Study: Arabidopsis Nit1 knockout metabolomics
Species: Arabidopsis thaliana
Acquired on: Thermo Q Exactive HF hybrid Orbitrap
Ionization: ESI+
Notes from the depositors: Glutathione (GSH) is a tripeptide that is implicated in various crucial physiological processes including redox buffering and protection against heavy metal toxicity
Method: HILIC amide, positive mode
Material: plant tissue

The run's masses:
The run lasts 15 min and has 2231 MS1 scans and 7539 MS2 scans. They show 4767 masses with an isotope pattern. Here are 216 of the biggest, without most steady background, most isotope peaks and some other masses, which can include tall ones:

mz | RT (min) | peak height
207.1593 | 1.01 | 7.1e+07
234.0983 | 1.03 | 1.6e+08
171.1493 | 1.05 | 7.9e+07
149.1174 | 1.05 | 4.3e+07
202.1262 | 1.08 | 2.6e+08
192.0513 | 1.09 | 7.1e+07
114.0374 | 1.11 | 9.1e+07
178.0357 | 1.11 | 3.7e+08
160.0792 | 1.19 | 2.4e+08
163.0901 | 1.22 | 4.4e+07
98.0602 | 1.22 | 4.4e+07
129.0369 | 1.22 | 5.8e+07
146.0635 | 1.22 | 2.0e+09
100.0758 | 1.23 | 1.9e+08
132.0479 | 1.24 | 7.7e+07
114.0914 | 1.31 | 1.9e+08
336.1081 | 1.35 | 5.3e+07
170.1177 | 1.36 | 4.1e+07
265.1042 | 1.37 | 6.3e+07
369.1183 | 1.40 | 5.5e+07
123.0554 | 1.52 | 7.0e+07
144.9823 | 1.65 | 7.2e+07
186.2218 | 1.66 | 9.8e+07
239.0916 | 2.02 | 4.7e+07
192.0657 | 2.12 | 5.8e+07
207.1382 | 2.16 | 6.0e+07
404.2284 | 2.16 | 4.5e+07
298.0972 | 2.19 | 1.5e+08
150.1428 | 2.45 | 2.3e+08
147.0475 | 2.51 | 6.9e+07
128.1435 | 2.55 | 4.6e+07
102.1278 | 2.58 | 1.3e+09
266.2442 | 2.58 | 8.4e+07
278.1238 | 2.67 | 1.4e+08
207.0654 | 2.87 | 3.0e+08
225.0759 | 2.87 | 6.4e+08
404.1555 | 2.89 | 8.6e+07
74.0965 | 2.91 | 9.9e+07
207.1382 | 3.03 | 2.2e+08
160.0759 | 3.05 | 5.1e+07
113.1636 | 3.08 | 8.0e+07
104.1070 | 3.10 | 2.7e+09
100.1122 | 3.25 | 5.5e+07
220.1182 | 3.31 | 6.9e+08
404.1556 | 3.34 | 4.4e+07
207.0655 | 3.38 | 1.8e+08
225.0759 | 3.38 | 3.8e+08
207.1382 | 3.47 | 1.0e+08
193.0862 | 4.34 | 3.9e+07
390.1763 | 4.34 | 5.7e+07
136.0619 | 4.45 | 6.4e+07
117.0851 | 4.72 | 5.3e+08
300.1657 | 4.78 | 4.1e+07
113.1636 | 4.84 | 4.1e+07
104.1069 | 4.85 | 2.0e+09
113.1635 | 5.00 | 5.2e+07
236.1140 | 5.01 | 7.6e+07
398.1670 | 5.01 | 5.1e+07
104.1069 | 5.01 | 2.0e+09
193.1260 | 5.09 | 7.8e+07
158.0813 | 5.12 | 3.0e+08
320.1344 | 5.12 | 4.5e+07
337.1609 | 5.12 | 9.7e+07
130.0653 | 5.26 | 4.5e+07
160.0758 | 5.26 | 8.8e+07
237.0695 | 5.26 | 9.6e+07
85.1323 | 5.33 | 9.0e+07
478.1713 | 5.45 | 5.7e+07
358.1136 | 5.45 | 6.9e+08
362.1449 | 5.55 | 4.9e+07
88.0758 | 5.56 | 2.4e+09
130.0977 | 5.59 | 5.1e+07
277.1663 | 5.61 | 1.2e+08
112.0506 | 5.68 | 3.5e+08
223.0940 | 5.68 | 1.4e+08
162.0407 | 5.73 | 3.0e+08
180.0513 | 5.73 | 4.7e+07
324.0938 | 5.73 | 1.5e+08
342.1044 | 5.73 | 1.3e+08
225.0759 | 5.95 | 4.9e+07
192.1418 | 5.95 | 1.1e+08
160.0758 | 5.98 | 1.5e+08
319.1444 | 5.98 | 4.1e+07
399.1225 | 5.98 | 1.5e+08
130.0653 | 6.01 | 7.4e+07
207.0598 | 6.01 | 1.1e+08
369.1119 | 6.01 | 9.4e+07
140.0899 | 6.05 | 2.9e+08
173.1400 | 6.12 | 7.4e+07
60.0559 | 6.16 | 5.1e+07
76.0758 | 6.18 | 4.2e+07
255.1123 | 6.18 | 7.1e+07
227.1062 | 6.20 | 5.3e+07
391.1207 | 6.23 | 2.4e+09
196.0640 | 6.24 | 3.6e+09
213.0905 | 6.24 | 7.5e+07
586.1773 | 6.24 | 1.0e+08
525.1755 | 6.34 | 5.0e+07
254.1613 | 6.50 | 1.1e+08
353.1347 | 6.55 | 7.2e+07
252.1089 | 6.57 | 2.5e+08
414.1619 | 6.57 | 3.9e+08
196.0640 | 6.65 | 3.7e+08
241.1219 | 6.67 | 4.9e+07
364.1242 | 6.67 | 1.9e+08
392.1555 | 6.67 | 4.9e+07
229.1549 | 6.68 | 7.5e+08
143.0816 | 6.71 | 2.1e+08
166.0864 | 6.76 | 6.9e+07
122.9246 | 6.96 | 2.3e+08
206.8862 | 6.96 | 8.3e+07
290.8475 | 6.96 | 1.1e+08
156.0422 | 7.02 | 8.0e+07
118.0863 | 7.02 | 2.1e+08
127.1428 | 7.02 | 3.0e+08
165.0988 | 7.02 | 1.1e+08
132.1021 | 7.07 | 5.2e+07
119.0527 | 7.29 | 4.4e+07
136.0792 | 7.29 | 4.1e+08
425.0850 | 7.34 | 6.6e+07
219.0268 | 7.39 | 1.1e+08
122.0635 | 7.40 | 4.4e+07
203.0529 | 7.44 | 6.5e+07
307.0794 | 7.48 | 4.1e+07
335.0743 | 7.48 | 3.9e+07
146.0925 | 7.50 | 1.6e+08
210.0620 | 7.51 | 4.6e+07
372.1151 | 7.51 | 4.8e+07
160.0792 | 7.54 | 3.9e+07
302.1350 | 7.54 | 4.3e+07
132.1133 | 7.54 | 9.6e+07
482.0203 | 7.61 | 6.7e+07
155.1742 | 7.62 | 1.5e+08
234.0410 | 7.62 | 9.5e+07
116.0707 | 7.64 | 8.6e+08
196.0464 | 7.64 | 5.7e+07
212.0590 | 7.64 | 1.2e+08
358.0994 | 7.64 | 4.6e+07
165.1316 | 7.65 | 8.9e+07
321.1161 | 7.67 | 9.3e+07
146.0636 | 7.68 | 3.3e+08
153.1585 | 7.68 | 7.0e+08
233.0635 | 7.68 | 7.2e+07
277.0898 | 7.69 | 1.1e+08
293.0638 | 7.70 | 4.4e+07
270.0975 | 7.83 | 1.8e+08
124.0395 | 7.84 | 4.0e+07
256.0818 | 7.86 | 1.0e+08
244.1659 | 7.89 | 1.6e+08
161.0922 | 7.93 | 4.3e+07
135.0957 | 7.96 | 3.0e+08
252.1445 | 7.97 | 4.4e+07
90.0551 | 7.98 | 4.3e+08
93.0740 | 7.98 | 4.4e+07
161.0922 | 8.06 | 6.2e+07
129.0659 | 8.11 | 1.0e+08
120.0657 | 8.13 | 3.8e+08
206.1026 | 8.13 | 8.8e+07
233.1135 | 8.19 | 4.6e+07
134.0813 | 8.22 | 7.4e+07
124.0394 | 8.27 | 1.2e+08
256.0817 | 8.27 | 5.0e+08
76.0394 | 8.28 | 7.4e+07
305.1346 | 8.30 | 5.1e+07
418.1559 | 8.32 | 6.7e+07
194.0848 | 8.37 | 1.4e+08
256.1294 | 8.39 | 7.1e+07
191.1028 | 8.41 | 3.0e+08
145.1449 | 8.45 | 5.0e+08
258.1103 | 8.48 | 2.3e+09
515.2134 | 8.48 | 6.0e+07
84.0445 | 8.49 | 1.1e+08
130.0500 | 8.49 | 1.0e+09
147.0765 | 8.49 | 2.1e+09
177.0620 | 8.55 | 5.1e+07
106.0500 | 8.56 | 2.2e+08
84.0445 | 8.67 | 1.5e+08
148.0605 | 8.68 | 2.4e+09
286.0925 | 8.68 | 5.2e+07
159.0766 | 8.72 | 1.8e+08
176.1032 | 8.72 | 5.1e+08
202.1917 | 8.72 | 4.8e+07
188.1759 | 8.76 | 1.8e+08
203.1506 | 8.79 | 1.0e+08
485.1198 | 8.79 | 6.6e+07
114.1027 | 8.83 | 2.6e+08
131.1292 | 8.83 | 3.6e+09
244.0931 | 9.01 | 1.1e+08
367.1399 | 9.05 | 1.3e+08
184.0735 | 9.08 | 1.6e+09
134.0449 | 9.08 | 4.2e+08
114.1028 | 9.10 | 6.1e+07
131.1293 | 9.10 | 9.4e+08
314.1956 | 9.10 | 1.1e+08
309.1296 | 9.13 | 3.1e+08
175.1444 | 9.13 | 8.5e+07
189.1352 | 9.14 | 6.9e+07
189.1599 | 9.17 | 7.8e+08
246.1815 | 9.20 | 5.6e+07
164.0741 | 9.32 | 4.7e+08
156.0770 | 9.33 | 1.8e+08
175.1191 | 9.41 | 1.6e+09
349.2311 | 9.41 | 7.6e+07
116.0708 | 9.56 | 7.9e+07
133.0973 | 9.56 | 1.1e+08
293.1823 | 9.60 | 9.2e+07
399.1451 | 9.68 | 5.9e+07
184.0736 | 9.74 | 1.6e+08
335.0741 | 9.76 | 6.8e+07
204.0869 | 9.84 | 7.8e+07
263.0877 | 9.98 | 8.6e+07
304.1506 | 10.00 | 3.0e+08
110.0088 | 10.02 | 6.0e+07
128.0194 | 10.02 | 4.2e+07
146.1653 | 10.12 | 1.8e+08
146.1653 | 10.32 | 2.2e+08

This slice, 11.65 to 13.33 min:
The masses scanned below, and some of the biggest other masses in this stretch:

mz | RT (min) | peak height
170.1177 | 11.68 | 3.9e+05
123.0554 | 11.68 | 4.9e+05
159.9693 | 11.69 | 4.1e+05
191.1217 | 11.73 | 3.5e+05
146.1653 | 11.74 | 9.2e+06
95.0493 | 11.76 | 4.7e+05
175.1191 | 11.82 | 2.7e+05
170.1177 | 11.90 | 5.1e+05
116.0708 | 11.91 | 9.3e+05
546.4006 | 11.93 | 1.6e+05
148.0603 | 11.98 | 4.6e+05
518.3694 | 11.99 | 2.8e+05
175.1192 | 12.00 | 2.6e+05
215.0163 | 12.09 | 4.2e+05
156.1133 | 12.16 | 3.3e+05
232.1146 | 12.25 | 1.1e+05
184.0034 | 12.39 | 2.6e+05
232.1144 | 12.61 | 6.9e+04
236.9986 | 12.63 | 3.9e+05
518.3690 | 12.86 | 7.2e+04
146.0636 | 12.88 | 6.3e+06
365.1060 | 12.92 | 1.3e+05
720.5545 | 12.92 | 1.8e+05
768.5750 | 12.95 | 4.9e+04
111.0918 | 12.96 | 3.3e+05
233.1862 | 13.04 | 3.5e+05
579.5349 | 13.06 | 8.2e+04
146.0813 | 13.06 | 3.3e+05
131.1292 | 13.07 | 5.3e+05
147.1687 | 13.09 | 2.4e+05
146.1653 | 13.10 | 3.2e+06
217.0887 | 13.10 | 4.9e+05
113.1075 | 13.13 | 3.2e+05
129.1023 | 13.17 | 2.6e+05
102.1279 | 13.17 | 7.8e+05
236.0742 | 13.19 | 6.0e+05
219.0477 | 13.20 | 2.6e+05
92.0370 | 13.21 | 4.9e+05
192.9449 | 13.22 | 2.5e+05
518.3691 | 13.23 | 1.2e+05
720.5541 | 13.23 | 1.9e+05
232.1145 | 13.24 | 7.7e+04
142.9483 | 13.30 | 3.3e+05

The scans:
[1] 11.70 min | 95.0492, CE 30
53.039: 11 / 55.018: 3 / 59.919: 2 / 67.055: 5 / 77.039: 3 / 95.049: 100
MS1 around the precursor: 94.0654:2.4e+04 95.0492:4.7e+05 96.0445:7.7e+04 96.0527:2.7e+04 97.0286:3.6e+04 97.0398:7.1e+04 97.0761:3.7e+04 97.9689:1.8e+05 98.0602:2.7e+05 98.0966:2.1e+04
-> The ion is C6H7O+. Possibly formed in the source. (p = 1.00)

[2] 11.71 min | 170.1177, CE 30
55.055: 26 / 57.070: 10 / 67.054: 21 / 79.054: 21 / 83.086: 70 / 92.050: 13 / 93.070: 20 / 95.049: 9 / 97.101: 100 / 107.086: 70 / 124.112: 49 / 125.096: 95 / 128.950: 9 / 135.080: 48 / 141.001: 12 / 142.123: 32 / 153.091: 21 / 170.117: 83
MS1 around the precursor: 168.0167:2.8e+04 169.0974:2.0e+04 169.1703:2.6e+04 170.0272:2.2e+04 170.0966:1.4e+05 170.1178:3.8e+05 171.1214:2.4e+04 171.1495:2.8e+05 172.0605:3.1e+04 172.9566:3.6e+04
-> The ion is C9H16NO2+. (p = 1.00).
Ranked candidates for C9H17NO3 [M+H-H2O]+:
9-amino-9-oxononanoic acid, NC(=O)CCCCCCCC(=O)O, p=10%
none of these, p=90%

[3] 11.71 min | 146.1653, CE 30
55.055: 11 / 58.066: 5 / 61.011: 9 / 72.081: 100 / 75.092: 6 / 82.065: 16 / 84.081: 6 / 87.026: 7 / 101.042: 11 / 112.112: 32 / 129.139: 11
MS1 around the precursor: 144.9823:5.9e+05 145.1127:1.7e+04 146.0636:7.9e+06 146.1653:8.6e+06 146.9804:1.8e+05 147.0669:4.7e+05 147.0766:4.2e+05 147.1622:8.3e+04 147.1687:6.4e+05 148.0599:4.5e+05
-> Putatively spermidine (C7H19N3, [M+H]+): NCCCCNCCCN A positional isomer or stereoisomer could give the same spectrum.

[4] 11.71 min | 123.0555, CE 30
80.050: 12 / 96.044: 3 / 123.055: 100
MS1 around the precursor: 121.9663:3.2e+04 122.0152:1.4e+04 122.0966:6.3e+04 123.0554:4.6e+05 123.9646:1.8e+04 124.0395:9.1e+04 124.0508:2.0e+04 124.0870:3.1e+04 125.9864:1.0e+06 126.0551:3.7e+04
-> Nicotinamide, NC(=O)c1cccnc1; C6H6N2O, [M+H]+. No standard was run. (p = 0.91). Class: Pyridines and derivatives.
Ranked candidates for C6H6N2O [M+H]+:
Nicotinamide, NC(=O)c1cccnc1, p=91%
none of these, p=9%

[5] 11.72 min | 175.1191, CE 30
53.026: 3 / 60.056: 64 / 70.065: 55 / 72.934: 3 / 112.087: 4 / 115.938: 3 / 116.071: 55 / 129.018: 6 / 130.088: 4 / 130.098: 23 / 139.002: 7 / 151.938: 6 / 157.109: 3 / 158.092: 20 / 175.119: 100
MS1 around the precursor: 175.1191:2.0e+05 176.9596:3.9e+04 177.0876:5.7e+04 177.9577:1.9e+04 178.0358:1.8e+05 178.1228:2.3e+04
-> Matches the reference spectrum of Arginine. Formula C6H14N4O2, ion [M+H]+, structure C(N)(N)=NCCCC(N)C(=O)O. Belongs to Organic acids and derivatives / Carboxylic acids and derivatives.

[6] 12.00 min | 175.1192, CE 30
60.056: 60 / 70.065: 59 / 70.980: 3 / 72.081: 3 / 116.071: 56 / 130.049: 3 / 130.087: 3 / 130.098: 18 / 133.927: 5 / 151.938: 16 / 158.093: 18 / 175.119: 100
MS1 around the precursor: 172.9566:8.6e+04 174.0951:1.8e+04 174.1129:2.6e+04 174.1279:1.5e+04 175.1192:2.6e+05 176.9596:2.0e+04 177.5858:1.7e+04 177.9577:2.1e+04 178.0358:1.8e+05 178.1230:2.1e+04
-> Level 2: Arginine | C6H14N4O2 | [M+H]+ | NC(N)=NCCCC(N)C(=O)O A positional isomer or stereoisomer could give the same spectrum.

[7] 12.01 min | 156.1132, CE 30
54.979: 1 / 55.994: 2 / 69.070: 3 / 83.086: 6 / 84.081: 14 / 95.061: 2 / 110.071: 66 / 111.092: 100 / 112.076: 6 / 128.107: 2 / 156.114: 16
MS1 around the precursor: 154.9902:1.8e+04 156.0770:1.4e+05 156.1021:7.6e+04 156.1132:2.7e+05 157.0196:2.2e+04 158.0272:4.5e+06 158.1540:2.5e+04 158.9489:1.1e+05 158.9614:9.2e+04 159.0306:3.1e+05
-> The ion is C7H14N3O+. (p = 0.97)

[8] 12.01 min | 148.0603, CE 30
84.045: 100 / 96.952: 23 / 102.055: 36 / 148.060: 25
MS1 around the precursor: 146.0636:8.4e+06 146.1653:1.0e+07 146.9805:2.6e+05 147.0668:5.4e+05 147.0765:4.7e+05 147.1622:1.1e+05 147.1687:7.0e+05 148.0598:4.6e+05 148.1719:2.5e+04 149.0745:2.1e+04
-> The ion is C5H10NO4+. (p = 0.92).
Ranked candidates for C5H9NO4 [M+H]+:
glutamic acid, NC(CCC(=O)O)C(=O)O, p=41%
threo-beta-Methylaspartic acid, CC(C(=O)O)C(N)C(=O)O, p=3%
none of these, p=56%

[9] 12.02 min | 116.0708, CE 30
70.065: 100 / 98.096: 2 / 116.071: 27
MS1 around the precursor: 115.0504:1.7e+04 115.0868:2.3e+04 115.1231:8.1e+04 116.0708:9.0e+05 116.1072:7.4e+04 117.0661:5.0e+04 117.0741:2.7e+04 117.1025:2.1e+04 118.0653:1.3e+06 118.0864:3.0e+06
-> The ion is C5H10NO2+. (p = 1.00) Class: Carboxylic acids and derivatives. Possibly formed in the source.

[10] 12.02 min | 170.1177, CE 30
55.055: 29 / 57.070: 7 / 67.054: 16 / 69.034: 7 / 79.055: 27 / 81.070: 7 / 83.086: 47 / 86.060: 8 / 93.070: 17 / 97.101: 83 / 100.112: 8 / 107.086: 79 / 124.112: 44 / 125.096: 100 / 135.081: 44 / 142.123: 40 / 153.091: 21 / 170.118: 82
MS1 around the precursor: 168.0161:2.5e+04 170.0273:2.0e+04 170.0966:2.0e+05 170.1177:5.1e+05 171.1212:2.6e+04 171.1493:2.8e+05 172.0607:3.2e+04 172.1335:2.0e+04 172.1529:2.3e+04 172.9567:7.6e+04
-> The ion is C9H16NO2+. (p = 1.00)

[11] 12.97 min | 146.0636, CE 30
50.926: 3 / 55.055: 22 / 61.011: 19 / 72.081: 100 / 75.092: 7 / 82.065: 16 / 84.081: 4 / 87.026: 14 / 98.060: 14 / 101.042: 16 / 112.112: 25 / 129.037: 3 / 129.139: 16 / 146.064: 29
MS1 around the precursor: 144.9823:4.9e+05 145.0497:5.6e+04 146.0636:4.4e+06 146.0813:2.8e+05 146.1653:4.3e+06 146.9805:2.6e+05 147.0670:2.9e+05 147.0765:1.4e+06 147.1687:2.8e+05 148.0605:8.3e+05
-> Likely formula C6H11NOS ([M+H]+, ion C6H12NOS+). (p = 0.81) Class: Sulfoxides. The spectrum may be mixed.
Ranked candidates for C6H11NOS [M+H]+:
5-methylsulfinylpentyl nitrile, C[S+]([O-])CCCCC#N, p=53%
none of these, p=47%

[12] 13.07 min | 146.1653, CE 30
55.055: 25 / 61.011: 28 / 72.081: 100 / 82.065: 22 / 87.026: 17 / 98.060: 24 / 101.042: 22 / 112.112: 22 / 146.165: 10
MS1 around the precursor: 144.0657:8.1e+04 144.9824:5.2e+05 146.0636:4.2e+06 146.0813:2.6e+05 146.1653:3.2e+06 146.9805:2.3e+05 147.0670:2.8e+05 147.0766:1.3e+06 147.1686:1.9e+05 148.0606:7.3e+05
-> Tentatively spermidine, NCCCCNCCCN (C7H19N3, [M+H]+). The spectrum may be mixed.

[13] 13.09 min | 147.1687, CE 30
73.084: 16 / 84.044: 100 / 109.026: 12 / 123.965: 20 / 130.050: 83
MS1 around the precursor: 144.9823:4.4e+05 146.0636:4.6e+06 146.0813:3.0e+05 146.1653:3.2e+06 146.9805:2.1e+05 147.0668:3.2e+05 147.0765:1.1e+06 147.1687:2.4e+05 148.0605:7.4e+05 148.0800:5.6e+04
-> The ion is C7H20N3+. The selected precursor is its M+1 isotope peak. The spectrum may be mixed.

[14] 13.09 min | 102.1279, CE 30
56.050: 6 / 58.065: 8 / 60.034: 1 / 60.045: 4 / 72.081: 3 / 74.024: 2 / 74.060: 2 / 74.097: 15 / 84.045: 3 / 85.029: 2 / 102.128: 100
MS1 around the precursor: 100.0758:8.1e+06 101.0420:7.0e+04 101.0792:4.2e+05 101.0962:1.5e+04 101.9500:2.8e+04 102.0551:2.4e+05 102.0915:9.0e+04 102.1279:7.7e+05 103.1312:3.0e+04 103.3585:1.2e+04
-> Neutral losses: C2H4 to 74.097. Tentatively Triethylamine, CCN(CC)CC (C6H15N, [M+H]+). (p = 0.68). Class: Organonitrogen compounds.
Ranked candidates for C6H15N [M+H]+:
Triethylamine, CCN(CC)CC, p=68%
hexylamine, CCCCCCN, p=5%
none of these, p=27%

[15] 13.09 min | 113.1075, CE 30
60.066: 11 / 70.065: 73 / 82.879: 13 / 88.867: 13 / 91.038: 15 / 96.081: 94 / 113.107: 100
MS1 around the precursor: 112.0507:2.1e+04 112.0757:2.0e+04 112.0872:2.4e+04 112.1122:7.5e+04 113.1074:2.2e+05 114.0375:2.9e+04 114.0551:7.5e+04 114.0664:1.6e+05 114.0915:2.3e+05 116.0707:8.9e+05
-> Neutral losses: NH3 to 96.081. Likely formula C6H12N2 ([M+H]+, ion C6H13N2+). (p = 0.89)

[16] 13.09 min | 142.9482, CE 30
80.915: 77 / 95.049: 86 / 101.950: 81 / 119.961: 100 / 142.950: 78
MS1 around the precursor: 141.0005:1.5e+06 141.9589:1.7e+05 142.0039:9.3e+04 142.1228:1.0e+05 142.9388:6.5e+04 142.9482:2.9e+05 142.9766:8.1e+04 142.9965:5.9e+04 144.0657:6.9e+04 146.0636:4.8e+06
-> Likely inorganic or metal-containing ion. (p = 0.80)

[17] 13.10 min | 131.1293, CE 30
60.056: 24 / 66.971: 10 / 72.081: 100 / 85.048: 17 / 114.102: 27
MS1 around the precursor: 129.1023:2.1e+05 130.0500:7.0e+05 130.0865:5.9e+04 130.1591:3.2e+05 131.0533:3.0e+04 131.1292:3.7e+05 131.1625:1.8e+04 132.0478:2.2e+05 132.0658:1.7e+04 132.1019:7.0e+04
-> Neutral losses: NH3 to 114.102. Likely Agmatine, N=C(N)NCCCCN or a close isomer (C5H14N4, [M+H]+). (p = 0.85). Class: Organonitrogen compounds.
Ranked candidates for C5H14N4 [M+H]+:
Agmatine, N=C(N)NCCCCN, p=47%
none of these, p=53%

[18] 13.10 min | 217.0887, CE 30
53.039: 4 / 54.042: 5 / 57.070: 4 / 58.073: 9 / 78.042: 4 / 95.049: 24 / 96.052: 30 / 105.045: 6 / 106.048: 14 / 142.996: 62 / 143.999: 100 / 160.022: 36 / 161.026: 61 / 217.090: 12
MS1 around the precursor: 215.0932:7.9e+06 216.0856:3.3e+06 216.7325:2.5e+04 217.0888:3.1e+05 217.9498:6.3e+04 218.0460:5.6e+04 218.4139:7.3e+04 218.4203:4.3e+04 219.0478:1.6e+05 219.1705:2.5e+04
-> Probably not a sample metabolite as such: magnesium adduct ion, MgC4H16N3O4Na+. (p = 0.55)

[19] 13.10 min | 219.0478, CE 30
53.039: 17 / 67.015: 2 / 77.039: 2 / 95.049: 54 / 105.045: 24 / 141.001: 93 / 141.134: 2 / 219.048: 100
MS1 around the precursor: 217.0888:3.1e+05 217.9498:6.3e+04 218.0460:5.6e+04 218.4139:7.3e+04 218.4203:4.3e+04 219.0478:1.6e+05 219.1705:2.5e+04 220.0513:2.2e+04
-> Neutral losses: C6H6 to 141.001. Likely Diphenylsulfone, O=S(=O)(c1ccccc1)c1ccccc1 (C12H10O2S, [M+H]+). (p = 0.90). Class: Benzene and substituted derivatives.
Ranked candidates for C12H10O2S [M+H]+:
Diphenylsulfone, O=S(=O)(c1ccccc1)c1ccccc1, p=90%
none of these, p=10%

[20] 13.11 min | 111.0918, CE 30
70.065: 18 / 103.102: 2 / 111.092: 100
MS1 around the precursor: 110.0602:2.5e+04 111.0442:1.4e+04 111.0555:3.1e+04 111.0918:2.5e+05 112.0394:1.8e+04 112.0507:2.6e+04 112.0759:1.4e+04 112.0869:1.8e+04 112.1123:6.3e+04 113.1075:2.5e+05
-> The ion is C6H11N2+. A better scan would help confirm this. (p = 0.97)

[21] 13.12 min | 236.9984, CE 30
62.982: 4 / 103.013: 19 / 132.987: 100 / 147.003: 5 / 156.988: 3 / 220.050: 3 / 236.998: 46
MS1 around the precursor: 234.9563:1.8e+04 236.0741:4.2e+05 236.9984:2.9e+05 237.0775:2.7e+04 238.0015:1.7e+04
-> Likely inorganic or metal-containing ion. (p = 0.80)

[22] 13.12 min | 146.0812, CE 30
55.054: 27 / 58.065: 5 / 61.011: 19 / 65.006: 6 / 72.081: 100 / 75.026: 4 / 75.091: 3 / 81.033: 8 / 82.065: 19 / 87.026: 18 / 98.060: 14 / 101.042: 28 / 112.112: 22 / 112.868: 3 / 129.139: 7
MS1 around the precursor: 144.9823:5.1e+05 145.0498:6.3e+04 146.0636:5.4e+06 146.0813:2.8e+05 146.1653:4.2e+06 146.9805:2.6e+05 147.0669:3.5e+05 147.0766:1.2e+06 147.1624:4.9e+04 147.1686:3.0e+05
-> Neutral losses: C2H2O3 to 72.081. Likely formula C6H11NO3 ([M+H]+, ion C6H12NO3+). A better scan would help confirm this. (p = 0.82) The spectrum may be mixed.
Ranked candidates for C6H11NO3 [M+H]+:
2-formamido-3-methylbutanoic acid, CC(C)C(NC=O)C(=O)O, p=6%
3-amino-4-methyl-2-oxopentanoic acid, CC(C)C(N)C(=O)C(=O)O, p=4%
N-Isobutyrylglycine, CC(C)C(=O)NCC(=O)O, p=4%
none of these, p=86%

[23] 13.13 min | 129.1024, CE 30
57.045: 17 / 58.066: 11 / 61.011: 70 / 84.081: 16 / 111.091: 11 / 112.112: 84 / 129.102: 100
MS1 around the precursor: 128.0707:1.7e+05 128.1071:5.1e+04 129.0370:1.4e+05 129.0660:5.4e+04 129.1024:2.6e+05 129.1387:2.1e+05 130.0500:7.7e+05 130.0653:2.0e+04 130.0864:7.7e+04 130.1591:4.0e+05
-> Likely formula C6H12N2O ([M+H]+, ion C6H13N2O+). The spectrum may be mixed.

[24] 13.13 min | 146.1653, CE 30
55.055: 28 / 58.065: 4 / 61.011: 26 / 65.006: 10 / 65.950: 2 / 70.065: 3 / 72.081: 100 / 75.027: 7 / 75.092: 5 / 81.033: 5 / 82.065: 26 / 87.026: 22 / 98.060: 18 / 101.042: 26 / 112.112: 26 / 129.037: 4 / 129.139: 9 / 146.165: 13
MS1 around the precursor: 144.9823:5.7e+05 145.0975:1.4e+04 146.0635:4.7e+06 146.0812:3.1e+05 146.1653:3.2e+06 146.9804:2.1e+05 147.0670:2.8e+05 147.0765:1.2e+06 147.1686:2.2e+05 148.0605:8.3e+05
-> Tentatively spermidine, NCCCCNCCCN (C7H19N3, [M+H]+). The spectrum may be mixed.

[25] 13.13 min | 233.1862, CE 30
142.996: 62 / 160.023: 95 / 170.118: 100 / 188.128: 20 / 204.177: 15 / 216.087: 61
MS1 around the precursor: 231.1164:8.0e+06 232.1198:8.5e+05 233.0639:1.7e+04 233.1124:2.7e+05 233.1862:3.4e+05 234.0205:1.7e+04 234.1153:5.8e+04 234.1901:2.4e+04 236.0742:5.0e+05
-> Neutral losses: C2H7N to 188.128. Ion formula probably C11H25N2O3+. Much of the strong signal is not assigned to this ion.

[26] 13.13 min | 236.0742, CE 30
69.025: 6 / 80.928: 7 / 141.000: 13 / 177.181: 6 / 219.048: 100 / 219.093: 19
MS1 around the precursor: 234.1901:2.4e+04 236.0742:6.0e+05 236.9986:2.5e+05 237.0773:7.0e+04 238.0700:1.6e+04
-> Neutral losses: NH3 to 219.048. Ion formula probably C12H14NO2S+. (p = 0.81)

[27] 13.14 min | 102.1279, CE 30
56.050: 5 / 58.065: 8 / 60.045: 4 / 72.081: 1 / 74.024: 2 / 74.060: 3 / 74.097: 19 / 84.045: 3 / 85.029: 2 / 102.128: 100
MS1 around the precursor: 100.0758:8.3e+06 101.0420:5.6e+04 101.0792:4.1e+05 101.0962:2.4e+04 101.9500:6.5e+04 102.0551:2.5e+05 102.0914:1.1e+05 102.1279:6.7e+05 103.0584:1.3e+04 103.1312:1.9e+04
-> Neutral losses: C2H4 to 74.097. Likely formula C6H15N ([M+H]+, ion C6H16N+). (p = 0.88). Class: Organonitrogen compounds.
Ranked candidates for C6H15N [M+H]+:
Triethylamine, CCN(CC)CC, p=44%
none of these, p=56%

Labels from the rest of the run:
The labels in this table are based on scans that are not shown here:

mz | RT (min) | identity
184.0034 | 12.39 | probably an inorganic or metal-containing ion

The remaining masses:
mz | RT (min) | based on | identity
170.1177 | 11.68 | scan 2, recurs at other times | C9H16NO2+ (perhaps background, or a peak's tail)
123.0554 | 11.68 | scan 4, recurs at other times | Nicotinamide, C6H6N2O [M+H]+ (perhaps background, or a peak's tail)
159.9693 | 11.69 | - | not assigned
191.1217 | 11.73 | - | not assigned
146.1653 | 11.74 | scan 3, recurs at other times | putatively spermidine, C7H19N3 [M+H]+ (perhaps background, or a peak's tail)
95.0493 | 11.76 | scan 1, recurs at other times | C6H7O+ (perhaps background, or a peak's tail)
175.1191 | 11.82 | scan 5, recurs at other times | putatively Arginine, C6H14N4O2 [M+H]+ (perhaps background, or a peak's tail)
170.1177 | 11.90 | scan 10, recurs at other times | C9H16NO2+ (perhaps background, or a peak's tail)
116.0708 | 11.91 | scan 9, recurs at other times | C5H10NO2+ (perhaps background, or a peak's tail)
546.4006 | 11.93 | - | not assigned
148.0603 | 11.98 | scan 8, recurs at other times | C5H10NO4+ (perhaps background, or a peak's tail)
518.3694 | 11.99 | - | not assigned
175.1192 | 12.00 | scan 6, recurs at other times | putatively Arginine, C6H14N4O2 [M+H]+ (perhaps background, or a peak's tail)
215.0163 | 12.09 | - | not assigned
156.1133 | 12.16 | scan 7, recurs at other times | C7H14N3O+ (perhaps background, or a peak's tail)
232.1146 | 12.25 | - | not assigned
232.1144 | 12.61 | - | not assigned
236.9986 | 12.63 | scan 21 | probably an inorganic or metal-containing ion
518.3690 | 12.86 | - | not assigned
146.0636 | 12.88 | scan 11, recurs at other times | probably C6H11NOS [M+H]+ (the spectrum may be mixed) (perhaps background, or a peak's tail)
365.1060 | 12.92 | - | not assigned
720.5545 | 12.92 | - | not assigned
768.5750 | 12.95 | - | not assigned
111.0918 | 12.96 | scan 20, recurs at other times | probably C6H11N2+ (perhaps background, or a peak's tail)
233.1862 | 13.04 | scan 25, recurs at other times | tentatively C11H25N2O3+ (the spectrum may be mixed) (perhaps background, or a peak's tail)
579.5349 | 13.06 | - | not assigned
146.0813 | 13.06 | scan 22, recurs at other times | probably C6H11NO3 [M+H]+ (the spectrum may be mixed) (perhaps background, or a peak's tail)
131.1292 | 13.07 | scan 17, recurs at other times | likely Agmatine or an isomer, C5H14N4 [M+H]+ (perhaps background, or a peak's tail)
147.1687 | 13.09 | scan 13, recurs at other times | perhaps an isotope peak of C7H20N3+ (perhaps background, or a peak's tail)
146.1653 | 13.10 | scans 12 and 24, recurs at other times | tentatively spermidine, C7H19N3 [M+H]+ (the spectrum may be mixed) (perhaps background, or a peak's tail)
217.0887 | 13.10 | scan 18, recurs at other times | probably a magnesium adduct ion (perhaps background, or a peak's tail)
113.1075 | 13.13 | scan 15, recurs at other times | probably C6H12N2 [M+H]+ (perhaps background, or a peak's tail)
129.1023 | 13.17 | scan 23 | probably C6H12N2O [M+H]+ (the spectrum may be mixed)
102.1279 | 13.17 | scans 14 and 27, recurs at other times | tentatively Triethylamine, C6H15N [M+H]+, usually a lab contaminant (perhaps background, or a peak's tail)
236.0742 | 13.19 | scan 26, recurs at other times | tentatively C12H14NO2S+ (perhaps background, or a peak's tail)
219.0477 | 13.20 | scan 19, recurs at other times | likely Diphenylsulfone, C12H10O2S [M+H]+, usually a lab contaminant (perhaps background, or a peak's tail)
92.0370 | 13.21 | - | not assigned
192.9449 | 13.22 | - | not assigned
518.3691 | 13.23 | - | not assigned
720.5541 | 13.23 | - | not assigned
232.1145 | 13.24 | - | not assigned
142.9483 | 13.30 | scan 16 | probably an inorganic or metal-containing ion